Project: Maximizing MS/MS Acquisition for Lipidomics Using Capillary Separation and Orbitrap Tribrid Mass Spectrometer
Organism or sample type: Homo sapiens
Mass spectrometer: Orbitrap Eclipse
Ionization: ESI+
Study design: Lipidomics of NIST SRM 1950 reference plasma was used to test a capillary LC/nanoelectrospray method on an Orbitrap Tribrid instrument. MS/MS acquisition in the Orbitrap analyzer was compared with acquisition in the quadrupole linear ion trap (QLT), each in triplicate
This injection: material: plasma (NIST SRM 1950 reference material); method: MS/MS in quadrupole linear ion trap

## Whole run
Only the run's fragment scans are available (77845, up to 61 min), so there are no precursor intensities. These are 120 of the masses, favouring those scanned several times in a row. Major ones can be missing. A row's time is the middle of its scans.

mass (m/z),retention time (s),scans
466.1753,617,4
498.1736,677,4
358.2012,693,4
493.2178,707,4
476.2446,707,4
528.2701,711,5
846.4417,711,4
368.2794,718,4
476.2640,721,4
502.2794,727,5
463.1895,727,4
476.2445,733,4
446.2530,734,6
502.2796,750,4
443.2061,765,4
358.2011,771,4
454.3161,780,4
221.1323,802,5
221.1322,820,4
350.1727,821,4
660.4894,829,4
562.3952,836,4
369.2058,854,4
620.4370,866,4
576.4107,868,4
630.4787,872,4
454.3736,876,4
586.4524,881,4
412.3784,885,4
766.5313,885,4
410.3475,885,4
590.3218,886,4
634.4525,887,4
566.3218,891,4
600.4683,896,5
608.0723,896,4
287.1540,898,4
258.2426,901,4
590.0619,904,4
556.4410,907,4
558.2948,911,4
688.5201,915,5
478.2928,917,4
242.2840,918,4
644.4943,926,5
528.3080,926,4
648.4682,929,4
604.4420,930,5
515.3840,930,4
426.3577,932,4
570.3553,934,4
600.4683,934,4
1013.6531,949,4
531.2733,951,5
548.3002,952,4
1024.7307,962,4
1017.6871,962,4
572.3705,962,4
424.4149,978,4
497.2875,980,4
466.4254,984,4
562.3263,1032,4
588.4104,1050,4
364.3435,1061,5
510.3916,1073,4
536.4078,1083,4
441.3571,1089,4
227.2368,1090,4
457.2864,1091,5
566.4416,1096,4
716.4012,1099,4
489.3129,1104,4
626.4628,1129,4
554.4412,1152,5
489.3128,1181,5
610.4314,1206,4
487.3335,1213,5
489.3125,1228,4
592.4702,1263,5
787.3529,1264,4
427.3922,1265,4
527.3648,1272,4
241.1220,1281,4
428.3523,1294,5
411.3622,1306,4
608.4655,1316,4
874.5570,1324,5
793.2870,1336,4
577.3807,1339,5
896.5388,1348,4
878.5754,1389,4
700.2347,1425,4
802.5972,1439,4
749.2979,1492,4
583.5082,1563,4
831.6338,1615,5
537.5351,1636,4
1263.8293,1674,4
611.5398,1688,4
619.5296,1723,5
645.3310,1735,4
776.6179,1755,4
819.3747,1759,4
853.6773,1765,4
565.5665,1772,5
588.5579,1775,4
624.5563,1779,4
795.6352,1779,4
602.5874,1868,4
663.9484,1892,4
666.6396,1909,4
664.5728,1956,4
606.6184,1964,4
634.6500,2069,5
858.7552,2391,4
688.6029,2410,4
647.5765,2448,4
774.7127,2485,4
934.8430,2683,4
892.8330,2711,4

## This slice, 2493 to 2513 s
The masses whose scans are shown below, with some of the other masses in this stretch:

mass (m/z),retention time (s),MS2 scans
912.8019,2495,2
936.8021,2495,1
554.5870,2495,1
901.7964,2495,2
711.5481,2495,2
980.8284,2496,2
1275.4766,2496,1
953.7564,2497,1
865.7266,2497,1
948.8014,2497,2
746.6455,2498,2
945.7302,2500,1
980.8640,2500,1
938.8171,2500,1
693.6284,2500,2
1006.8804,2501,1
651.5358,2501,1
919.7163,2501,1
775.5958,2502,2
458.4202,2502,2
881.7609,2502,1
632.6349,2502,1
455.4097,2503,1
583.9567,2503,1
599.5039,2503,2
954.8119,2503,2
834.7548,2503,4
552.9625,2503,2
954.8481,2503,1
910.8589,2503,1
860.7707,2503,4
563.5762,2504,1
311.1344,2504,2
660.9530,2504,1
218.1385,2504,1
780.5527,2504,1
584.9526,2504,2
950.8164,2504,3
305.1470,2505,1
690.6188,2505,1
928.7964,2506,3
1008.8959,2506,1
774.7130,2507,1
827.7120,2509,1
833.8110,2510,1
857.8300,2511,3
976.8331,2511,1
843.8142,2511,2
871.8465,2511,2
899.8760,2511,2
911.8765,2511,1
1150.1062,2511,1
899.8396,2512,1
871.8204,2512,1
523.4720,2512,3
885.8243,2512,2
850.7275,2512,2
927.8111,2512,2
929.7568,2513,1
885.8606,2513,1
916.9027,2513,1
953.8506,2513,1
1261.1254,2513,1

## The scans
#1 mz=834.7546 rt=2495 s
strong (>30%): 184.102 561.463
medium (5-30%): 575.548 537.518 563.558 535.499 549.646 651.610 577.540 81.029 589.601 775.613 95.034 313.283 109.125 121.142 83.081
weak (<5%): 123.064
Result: Best ion formula, uncertain: C52H100NO6+. Much of the strong signal is not assigned to this ion.

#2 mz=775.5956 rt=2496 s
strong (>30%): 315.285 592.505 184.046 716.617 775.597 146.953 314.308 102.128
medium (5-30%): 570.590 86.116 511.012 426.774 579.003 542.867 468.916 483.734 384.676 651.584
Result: Best ion formula, uncertain: C42H84N2O8P+.

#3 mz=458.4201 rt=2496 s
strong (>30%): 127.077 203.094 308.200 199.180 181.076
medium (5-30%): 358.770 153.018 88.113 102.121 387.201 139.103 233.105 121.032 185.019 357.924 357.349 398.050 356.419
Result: Best ion formula, uncertain: C27H56NO4+. Much of the strong signal is not assigned to this ion.

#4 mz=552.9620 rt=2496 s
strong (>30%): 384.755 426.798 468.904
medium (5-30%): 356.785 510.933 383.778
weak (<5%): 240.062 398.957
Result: Reads as inorganic or metal-containing ion. (p = 0.65)

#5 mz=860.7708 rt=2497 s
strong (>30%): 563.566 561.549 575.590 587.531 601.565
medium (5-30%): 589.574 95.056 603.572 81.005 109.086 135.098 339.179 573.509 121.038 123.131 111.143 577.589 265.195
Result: Best ion formula, uncertain: C54H102NO6+.

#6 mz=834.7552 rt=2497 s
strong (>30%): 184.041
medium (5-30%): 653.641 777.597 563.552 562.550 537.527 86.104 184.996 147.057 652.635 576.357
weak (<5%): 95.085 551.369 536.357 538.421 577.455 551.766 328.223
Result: Best ion formula, uncertain: C52H100NO6+.

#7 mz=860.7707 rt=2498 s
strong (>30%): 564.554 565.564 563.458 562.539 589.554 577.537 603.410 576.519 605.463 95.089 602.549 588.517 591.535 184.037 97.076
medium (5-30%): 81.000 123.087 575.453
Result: Best ion formula, uncertain: C54H102NO6+.

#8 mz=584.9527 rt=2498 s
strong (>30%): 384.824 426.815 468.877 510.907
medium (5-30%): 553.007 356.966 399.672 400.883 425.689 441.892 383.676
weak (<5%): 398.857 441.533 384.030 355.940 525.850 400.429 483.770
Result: Reads as inorganic or metal-containing ion. (p = 0.65)

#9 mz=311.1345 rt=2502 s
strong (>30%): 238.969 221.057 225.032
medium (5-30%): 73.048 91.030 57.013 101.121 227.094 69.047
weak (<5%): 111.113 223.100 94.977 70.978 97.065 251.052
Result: Reads as siloxane background ion. A better scan would help confirm this. (p = 0.93)

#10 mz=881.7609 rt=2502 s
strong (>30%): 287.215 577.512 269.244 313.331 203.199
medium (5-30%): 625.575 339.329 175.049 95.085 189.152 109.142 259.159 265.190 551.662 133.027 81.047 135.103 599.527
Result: Best ion formula, uncertain: C57H101O6+. Much of the strong signal is not assigned to this ion.

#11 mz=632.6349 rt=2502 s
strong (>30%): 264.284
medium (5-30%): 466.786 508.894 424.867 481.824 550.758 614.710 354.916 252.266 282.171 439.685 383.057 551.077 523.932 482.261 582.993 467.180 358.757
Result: Best ion formula, uncertain: C42H82NO2+. A better scan would help confirm this. Much of the strong signal is not assigned to this ion.

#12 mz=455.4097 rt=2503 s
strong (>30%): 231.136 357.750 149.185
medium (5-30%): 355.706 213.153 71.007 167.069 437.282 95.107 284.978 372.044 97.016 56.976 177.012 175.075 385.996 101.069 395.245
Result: Best ion formula, uncertain: C28H55O4+.

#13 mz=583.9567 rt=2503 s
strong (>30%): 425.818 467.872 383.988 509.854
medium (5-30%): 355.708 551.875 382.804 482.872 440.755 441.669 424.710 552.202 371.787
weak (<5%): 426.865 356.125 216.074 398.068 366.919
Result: Reads as inorganic or metal-containing ion. (p = 0.65)

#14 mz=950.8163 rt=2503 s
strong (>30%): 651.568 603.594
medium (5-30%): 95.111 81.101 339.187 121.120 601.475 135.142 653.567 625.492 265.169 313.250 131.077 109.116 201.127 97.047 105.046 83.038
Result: Ion formula C61H108NO6+; adduct and structure open.

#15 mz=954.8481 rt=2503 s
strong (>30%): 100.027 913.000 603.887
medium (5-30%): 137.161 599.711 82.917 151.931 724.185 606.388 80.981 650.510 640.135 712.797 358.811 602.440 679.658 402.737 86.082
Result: Ion formula C61H112NO6+; adduct and structure open. Much of the strong signal is not assigned to this ion.

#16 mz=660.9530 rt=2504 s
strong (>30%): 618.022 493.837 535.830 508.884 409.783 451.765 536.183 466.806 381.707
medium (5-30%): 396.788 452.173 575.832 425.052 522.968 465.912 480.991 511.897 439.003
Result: Reads as inorganic or metal-containing ion. (p = 0.65)

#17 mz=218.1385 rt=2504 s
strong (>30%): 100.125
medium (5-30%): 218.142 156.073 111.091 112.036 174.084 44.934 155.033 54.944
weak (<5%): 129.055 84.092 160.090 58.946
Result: Best ion formula, uncertain: C10H20NO4+. (p = 0.85).
Peak assignments: 129.055 C6H9O3+ (loss of C4H11NO)

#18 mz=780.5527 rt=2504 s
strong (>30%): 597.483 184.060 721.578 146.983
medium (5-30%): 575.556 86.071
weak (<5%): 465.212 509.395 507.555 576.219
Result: Likely the lipid PC 34:2 (C42H80NO8P, [M+Na]+). Another ion of the same compound would help confirm this. (p = 0.82).
Peak assignments: 146.983 C4H4O4P+ | 184.060 C8H10NO4+

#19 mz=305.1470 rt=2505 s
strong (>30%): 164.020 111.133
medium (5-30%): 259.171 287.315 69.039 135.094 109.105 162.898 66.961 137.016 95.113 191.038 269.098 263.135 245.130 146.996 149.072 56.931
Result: Best ion formula, uncertain: C14H22N2NaO4+. Another ion of the same compound would help confirm this. Much of the strong signal is not assigned to this ion.

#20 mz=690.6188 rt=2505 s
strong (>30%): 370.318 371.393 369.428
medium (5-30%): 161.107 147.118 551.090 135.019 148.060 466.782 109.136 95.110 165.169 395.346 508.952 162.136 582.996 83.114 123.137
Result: Ion formula C47H80NO2+; adduct and structure open. A better scan would help confirm this. Much of the strong signal is not assigned to this ion.

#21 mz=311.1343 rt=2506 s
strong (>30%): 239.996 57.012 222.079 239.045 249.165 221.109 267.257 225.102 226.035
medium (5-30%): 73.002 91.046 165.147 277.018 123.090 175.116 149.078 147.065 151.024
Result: Reads as siloxane background ion. A better scan would help confirm this. (p = 0.93)

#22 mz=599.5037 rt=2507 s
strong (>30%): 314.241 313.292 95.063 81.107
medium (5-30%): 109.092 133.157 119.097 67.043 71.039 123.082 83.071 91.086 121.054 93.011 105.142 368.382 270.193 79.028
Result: Best ion formula, uncertain: C37H68NaO4+. Another ion of the same compound would help confirm this. Much of the strong signal is not assigned to this ion.

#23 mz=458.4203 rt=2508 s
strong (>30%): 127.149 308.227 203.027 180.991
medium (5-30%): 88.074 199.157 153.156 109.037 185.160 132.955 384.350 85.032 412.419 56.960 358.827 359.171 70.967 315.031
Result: Best ion formula, uncertain: C27H56NO4+. Much of the strong signal is not assigned to this ion.

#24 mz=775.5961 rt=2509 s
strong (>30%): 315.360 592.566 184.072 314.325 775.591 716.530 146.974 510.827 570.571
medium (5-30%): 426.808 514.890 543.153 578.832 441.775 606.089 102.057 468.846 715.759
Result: Best ion formula, uncertain: C42H84N2O8P+. Much of the strong signal is not assigned to this ion.

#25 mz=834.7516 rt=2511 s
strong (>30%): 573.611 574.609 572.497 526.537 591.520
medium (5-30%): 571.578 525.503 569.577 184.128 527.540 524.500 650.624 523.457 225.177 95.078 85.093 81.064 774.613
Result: Best ion formula, uncertain: C52H100NO6+. A better scan would help confirm this.

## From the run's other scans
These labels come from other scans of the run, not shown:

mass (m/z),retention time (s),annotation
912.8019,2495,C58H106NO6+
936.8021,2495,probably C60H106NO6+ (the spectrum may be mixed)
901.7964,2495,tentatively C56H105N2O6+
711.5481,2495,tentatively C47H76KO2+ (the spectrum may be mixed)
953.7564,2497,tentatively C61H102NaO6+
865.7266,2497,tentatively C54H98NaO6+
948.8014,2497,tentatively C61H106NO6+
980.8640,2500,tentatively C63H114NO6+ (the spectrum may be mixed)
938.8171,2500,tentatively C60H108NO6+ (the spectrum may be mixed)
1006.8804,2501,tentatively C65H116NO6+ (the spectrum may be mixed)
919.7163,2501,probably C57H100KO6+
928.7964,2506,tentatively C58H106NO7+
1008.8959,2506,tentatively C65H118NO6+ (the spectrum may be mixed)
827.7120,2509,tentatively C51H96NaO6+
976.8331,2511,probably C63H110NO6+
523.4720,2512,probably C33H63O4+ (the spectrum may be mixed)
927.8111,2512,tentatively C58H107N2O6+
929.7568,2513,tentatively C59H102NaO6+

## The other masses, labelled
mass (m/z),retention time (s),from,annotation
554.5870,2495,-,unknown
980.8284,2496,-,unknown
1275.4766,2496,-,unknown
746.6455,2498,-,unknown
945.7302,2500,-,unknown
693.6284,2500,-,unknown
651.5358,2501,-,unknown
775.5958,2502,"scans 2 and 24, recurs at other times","tentatively C42H84N2O8P+ (perhaps background, or a peak's tail)"
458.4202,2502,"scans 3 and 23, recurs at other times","tentatively C27H56NO4+ (the spectrum may be mixed) (perhaps background, or a peak's tail)"
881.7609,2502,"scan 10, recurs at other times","tentatively C57H101O6+ (the spectrum may be mixed) (perhaps background, or a peak's tail)"
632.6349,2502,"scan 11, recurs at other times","tentatively C42H82NO2+ (the spectrum may be mixed) (perhaps background, or a peak's tail)"
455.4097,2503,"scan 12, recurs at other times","tentatively C28H55O4+ (perhaps background, or a peak's tail)"
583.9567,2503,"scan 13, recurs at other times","probably an inorganic or metal-containing ion (perhaps background, or a peak's tail)"
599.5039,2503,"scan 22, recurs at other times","tentatively C37H68NaO4+ (the spectrum may be mixed) (perhaps background, or a peak's tail)"
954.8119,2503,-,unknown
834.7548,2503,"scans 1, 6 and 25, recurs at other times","tentatively C52H100NO6+ (the spectrum may be mixed) (perhaps background, or a peak's tail)"
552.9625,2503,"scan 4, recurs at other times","probably an inorganic or metal-containing ion (perhaps background, or a peak's tail)"
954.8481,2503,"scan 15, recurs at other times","probably C61H112NO6+ (the spectrum may be mixed) (perhaps background, or a peak's tail)"
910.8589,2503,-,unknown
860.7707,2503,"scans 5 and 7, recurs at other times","tentatively C54H102NO6+ (perhaps background, or a peak's tail)"
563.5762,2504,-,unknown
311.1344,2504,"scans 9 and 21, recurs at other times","probably a siloxane background ion (perhaps background, or a peak's tail)"
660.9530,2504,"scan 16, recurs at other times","probably an inorganic or metal-containing ion (perhaps background, or a peak's tail)"
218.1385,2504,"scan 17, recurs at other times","tentatively C10H20NO4+ (perhaps background, or a peak's tail)"
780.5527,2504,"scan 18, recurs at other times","likely PC 34:2, C42H80NO8P [M+Na]+ (perhaps background, or a peak's tail)"
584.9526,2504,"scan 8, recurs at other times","probably an inorganic or metal-containing ion (perhaps background, or a peak's tail)"
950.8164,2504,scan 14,probably C61H108NO6+
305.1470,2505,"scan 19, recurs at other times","tentatively C14H22N2NaO4+ (the spectrum may be mixed) (perhaps background, or a peak's tail)"
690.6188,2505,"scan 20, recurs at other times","probably C47H80NO2+ (the spectrum may be mixed) (perhaps background, or a peak's tail)"
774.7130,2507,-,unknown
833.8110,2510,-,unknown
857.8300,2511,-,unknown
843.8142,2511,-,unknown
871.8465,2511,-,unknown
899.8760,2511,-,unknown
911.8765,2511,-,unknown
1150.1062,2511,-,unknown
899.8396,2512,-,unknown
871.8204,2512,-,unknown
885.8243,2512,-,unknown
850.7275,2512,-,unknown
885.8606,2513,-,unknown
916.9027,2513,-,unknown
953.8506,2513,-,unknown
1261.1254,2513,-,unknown